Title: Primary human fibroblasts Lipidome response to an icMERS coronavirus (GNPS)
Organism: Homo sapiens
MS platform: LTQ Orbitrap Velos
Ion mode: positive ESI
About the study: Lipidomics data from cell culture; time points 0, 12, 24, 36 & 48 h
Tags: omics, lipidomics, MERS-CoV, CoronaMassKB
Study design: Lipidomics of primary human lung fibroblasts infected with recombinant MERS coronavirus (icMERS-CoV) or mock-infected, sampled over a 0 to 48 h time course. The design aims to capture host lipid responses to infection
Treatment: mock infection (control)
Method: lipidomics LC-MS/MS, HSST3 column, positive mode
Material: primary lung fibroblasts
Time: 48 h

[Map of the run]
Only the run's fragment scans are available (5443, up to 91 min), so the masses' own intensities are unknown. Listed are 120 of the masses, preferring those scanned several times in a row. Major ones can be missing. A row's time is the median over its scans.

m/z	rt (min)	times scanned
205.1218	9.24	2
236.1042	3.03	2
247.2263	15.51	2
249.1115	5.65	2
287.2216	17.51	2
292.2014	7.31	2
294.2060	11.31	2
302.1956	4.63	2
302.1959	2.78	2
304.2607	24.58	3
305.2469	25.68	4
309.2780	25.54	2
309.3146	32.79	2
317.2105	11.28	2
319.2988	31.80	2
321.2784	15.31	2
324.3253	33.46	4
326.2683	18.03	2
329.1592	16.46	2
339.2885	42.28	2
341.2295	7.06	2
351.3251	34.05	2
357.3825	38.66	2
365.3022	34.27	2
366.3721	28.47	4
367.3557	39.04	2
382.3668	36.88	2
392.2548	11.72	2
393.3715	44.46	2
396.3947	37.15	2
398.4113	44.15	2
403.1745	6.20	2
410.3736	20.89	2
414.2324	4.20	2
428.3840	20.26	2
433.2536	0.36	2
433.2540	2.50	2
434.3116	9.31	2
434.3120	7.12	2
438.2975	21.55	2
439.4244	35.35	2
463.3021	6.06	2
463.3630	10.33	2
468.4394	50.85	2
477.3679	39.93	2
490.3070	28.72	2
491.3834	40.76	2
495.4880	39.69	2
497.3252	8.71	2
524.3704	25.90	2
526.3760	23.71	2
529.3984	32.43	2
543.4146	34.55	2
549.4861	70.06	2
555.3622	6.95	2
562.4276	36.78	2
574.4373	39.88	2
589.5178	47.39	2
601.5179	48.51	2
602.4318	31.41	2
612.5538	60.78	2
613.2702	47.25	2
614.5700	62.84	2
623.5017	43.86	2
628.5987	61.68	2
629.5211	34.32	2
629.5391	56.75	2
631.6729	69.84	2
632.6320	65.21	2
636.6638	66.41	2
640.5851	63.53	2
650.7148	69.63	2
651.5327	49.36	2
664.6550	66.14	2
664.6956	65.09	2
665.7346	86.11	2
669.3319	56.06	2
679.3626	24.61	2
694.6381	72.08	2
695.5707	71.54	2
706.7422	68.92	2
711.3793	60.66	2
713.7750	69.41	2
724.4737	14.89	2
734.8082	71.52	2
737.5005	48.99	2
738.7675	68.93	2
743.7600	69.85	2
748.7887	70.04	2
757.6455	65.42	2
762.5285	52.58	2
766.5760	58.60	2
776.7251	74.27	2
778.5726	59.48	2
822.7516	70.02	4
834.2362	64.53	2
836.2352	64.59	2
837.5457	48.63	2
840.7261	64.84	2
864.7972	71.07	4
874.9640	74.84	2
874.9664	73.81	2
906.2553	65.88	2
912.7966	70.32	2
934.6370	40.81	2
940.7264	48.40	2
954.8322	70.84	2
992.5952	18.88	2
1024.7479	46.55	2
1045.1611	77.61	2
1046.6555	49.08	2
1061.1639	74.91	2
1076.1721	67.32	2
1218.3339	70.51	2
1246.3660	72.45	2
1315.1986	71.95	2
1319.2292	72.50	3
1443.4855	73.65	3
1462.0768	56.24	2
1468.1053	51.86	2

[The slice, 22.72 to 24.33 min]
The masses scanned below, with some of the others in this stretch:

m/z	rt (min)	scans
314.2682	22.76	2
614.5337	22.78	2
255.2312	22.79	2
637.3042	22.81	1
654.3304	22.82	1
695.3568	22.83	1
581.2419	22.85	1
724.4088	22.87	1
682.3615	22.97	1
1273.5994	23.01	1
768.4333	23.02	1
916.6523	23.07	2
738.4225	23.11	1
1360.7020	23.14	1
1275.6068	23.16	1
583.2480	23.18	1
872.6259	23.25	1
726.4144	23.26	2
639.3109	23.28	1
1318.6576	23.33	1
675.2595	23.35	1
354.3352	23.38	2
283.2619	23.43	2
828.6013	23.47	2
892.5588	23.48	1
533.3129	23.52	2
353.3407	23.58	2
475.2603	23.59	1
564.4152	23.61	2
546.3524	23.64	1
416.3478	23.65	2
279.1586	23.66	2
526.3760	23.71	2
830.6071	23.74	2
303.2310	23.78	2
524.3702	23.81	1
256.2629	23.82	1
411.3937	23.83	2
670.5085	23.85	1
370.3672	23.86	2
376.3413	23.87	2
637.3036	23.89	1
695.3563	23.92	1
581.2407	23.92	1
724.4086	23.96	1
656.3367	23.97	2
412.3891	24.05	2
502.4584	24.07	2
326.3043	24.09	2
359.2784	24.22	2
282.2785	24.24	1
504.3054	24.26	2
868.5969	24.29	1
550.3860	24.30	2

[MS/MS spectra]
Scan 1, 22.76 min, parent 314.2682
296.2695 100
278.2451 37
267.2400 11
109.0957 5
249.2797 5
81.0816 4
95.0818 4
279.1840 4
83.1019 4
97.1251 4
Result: Tentative composition C18H36NO3+. Some main peaks are unassigned, so the spectrum may be mixed.

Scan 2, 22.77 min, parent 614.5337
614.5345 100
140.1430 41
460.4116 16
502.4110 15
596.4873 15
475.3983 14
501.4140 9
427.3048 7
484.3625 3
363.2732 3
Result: Likely inorganic or metal-containing ion. This scan alone may not settle the call.

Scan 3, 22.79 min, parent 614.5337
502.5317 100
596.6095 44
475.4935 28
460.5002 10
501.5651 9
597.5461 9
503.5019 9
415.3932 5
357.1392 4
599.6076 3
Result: Likely inorganic or metal-containing ion. This scan alone may not settle the call.

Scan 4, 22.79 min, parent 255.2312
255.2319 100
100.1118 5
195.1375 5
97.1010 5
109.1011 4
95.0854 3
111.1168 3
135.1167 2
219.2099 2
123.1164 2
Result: The ion is C16H31O2+.
Fragment ions: 95.0854 C7H11+ | 97.1010 C7H13+ | 109.1011 C8H13+ | 111.1168 C8H15+ | 123.1164 C9H15+ | 135.1167 C10H15+ | 219.2099 C16H27+ | 255.2319 C16H31O2+ (precursor)

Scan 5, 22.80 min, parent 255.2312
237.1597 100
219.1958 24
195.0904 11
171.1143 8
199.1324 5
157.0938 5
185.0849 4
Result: The ion is C16H31O2+. This scan alone may not settle the call. Some main peaks are unassigned, so the spectrum may be mixed.

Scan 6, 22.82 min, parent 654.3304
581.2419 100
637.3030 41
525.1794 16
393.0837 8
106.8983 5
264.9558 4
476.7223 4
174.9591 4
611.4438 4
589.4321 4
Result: Tentative composition C33H54NO8P2+.
Fragment ions: 393.0837 C15H23O8P2+ | 525.1794 C25H35O8P2+ | 581.2419 C29H43O8P2+ | 637.3030 C33H51O8P2+
Structure candidates for C33H50O8P2 [M+NH4]+, most likely first: CC(C)(C)c1ccc(OP2(=O)OCC3(CO2)COP(=O)(Oc2ccc(C(C)(C)C)cc2C(C)(C)C)OC3)c(C(C)(C)C)c1: 19% | something else: 81%

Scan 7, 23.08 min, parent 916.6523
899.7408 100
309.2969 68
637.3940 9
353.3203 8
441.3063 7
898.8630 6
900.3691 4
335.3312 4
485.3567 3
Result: Tentative composition C46H94NO16+. This scan alone may not settle the call. Some main peaks are unassigned, so the spectrum may be mixed.

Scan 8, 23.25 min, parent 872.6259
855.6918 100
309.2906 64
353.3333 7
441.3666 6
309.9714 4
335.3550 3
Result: The ion is C44H90NO15+. This scan alone may not settle the call. Some main peaks are unassigned, so the spectrum may be mixed.

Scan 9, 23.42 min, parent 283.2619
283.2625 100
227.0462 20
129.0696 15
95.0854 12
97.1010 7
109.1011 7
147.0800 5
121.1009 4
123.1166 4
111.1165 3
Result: Likely formula C18H34O2 ([M+H]+, ion C18H35O2+).
Fragment ions: 95.0854 C7H11+ | 97.1010 C7H13+ | 109.1011 C8H13+ | 111.1165 C8H15+ | 121.1009 C9H13+ | 123.1166 C9H15+ | 283.2625 C18H35O2+ (precursor)

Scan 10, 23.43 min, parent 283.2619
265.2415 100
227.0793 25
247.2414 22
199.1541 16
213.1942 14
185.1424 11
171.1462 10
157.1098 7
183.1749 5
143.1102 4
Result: Tentative composition C18H35O2+. Some main peaks are unassigned, so the spectrum may be mixed.

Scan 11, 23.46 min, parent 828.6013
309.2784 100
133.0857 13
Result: Tentatively CCCCCCCCC=CCCCCCCCC(=O)OCCOCCOCCOCCOCCOCCOCCOCCOCCOCCOCCOCCO or a related isomer (C42H82O14, [M+NH4]+).
Fragment ions: 133.0857 C6H13O3+ | 309.2784 C20H37O2+
Structure candidates for C42H82O14 [M+NH4]+, most likely first: CCCCCCCCC=CCCCCCCCC(=O)OCCOCCOCCOCCOCCOCCOCCOCCOCCOCCOCCOCCO: 30% | CCCCCCCCC=CCCCCCCCC(=O)C(O)COCCOCCOCCOCCOCCOCCOCCOCCOCCOCCOCCO: 13% | something else: 57%

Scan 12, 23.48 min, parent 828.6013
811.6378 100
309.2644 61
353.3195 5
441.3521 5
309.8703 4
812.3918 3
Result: The ion is C42H86NO14+. This scan alone may not settle the call. Some main peaks are unassigned, so the spectrum may be mixed.

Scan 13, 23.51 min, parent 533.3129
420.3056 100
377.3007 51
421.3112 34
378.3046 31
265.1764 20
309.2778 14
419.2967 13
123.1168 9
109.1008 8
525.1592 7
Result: Small ions: 123.1168 C9H15+, 109.1008 C8H13+. Formula: undetermined. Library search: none.

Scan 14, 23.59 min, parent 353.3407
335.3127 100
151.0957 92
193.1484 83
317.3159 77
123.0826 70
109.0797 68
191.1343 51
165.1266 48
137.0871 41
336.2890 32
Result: The ion is C23H45O2+. This scan alone may not settle the call. Some main peaks are unassigned, so the spectrum may be mixed.

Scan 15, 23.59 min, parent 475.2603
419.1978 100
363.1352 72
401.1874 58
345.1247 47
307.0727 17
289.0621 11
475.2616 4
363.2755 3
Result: Precursor loses C4H8 to 419.1978. Formula candidates: C27H40O5P+ 0.36; C26H39N2O4S+ 0.29. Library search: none.

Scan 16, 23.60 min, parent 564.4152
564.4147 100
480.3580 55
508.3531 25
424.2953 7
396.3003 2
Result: Tentative composition C35H54N3O3+.
Fragment ions: 424.2953 C26H38N3O2+ | 480.3580 C30H46N3O2+ | 508.3531 C31H46N3O3+ | 564.4147 C35H54N3O3+ (precursor)

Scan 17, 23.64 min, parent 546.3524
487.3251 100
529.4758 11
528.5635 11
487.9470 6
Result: Tentative composition C26H54NNaO7P+. This scan alone may not settle the call. Some main peaks are unassigned, so the spectrum may be mixed.

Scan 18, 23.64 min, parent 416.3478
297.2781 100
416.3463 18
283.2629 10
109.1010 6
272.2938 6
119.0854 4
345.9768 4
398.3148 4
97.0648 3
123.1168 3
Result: Small ions: 109.1010 C8H13+. Formula candidates: C22H46N3O4+ 0.13. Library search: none.

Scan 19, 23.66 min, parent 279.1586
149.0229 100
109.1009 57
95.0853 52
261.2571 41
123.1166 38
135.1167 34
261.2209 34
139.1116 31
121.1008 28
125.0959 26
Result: Likely formula C16H22O4 ([M+H]+, ion C16H23O4+). Likely class: Benzene and substituted derivatives.
Fragment ions: 95.0853 C7H11+ | 109.1009 C8H13+ | 121.1008 C9H13+ | 123.1166 C9H15+ | 125.0959 C8H13O+ | 135.1167 C10H15+ | 139.1116 C9H15O+ | 149.0229 C8H5O3+
Structure candidates for C16H22O4 [M+H]+, most likely first: Dibutyl phthalate, CCCCOC(=O)c1ccccc1C(=O)OCCCC: 15% | Diisobutyl phthalate, CC(C)COC(=O)c1ccccc1C(=O)OCC(C)C: 9% | MEHP, CCCCC(CC)COC(=O)c1ccccc1C(=O)O: 5% | something else: 71%

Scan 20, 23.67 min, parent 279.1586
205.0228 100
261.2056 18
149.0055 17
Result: The ion is C16H23O4+. This scan alone may not settle the call. Some main peaks are unassigned, so the spectrum may be mixed.

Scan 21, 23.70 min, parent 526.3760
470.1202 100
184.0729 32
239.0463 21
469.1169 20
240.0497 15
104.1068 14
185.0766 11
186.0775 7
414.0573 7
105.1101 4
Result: Tentative composition C26H55NO7P+. The selected precursor is its M+2 isotope peak.

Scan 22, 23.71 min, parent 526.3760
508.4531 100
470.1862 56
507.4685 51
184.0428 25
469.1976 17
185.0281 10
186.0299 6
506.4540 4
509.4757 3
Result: Tentative composition C26H55NO7P+. The selected precursor is its M+2 isotope peak.

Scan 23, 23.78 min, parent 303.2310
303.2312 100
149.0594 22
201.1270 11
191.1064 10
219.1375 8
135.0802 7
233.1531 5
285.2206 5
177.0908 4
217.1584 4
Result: The ion is C20H31O2+.
Fragment ions: 135.0802 C9H11O+ | 149.0594 C9H9O2+ | 177.0908 C11H13O2+ | 191.1064 C12H15O2+ | 201.1270 C14H17O+ | 217.1584 C15H21O+ | 219.1375 C14H19O2+ | 233.1531 C15H21O2+ | 285.2206 C20H29O+ | 303.2312 C20H31O2+ (precursor)

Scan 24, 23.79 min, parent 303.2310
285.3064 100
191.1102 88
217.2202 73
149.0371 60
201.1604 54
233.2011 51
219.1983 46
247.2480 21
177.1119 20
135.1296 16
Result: The ion is C20H31O2+. This scan alone may not settle the call. Some main peaks are unassigned, so the spectrum may be mixed.

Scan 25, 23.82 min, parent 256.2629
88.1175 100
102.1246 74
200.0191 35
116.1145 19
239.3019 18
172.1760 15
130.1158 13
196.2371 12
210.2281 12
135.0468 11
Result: Tentative composition C16H34NO+. This scan alone may not settle the call. Some main peaks are unassigned, so the spectrum may be mixed.

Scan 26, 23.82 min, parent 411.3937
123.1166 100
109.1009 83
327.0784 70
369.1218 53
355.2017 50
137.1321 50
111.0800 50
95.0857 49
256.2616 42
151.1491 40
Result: The ion is C25H51N2O2+. Another ion of the same compound would help confirm this.
Fragment ions: 95.0857 C7H11+ | 109.1009 C8H13+ | 111.0800 C7H11O+ | 123.1166 C9H15+ | 137.1321 C10H17+ | 256.2616 C16H34NO+

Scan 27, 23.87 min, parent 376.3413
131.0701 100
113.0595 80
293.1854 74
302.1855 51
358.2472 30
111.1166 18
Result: Tentative composition C21H46NO4+.
Fragment ions: 111.1166 C8H15+ | 113.0595 C6H9O2+ | 131.0701 C6H11O3+
Structure candidates for C21H42O4 [M+NH4]+, most likely first: 2-methyl-6-[(2R)-pentadecan-2-yl]oxyoxane-3,5-diol, CCCCCCCCCCCCCC(C)OC1OC(C)C(O)CC1O: 30% | something else: 70%

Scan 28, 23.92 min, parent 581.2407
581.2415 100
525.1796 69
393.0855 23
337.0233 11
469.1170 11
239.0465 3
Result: Precursor loses C4H8 to 525.1796. Formula candidates: C23H42NaO15+ 0.11. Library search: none.

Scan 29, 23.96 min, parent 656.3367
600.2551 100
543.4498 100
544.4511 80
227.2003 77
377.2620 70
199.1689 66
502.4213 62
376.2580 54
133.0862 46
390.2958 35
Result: Small ions: 133.0862 C6H13O3+. Formula: undetermined. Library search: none.

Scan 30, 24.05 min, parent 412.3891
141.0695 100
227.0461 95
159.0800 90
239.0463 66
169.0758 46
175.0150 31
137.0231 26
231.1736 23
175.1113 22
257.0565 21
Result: Small ions: 141.0695 C11H9+. Formula: undetermined. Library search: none.

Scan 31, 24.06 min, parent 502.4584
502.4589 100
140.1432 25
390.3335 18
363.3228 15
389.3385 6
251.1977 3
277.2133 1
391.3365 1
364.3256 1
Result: Formula candidates: C33H60NO2+ 0.66. If right, neutral C33H59NO2, [M+H]+. Assuming C33H60NO2+: assigned ions: 390.3335 C25H44NO2+, 389.3385 C26H45O2+, 363.3228 C24H43O2+, 140.1432 C9H18N+. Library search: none.

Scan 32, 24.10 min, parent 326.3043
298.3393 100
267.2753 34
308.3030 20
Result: Tentative composition C20H40NO2+. Some main peaks are unassigned, so the spectrum may be mixed.

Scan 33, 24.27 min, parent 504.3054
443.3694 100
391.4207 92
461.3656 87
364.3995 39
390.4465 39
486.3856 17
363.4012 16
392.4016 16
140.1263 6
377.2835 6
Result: The ion is C23H48NNaO7P+. This scan alone may not settle the call. Some main peaks are unassigned, so the spectrum may be mixed.

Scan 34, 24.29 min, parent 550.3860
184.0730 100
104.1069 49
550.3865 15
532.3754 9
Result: [M+H]+ of LPC 20:1, C28H56NO7P (rule-based lipid annotation).
Fragment ions: 104.1069 C5H14NO+ | 184.0730 C5H15NO4P+ | 532.3754 C28H55NO6P+ | 550.3865 C28H57NO7P+ (precursor)

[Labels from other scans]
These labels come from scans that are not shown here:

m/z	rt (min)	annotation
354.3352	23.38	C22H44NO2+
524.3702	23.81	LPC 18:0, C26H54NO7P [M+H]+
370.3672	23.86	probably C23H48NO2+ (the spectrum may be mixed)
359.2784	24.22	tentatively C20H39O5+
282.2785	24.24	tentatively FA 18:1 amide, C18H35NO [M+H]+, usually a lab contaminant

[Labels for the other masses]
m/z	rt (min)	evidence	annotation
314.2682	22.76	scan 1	tentatively C18H36NO3+ (the spectrum may be mixed)
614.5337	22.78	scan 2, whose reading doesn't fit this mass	unlabelled
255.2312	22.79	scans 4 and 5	C16H31O2+
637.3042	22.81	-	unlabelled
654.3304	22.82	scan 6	tentatively C33H54NO8P2+
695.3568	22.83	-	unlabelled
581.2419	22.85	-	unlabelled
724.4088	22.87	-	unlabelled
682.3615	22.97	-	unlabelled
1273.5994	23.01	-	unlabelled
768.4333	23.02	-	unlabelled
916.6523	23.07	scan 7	tentatively C46H94NO16+ (the spectrum may be mixed)
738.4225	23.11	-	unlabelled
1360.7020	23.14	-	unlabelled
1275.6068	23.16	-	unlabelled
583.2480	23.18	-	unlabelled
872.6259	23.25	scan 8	probably C44H90NO15+ (the spectrum may be mixed)
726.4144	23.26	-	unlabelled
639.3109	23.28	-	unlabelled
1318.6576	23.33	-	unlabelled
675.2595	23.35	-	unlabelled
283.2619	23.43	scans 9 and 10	probably C18H34O2 [M+H]+
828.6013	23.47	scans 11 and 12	tentatively CCCCCCCCC=CCCCCCCCC(=O)OCCOCCOCCOCCOCCOCCOCCOCCOCCOCCOCCOCCO or an isomer, C42H82O14 [M+NH4]+, usually a lab contaminant
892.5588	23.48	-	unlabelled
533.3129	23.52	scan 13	unlabelled
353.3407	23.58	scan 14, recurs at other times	probably C23H45O2+ (the spectrum may be mixed) (perhaps background, or a peak's tail)
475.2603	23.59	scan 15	unlabelled
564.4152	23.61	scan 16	tentatively C35H54N3O3+
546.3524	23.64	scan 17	tentatively C26H54NNaO7P+ (the spectrum may be mixed)
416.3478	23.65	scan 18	unlabelled
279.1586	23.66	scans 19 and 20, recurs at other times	probably C16H22O4 [M+H]+ (perhaps background, or a peak's tail)
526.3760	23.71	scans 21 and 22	perhaps an isotope peak of C26H55NO7P+
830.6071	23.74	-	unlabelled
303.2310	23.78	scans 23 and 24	C20H31O2+
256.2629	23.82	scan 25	tentatively C16H34NO+ (the spectrum may be mixed)
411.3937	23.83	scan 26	probably C25H51N2O2+
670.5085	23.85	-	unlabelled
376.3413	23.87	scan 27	tentatively C21H46NO4+
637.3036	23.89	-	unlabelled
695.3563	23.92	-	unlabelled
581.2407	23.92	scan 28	unlabelled
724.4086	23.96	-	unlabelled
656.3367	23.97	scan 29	unlabelled
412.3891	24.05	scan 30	unlabelled
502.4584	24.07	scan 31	unlabelled
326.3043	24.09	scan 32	tentatively C20H40NO2+ (the spectrum may be mixed)
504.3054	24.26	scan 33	probably C23H48NNaO7P+ (the spectrum may be mixed)
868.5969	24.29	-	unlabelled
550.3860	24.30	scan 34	LPC 20:1, C28H56NO7P [M+H]+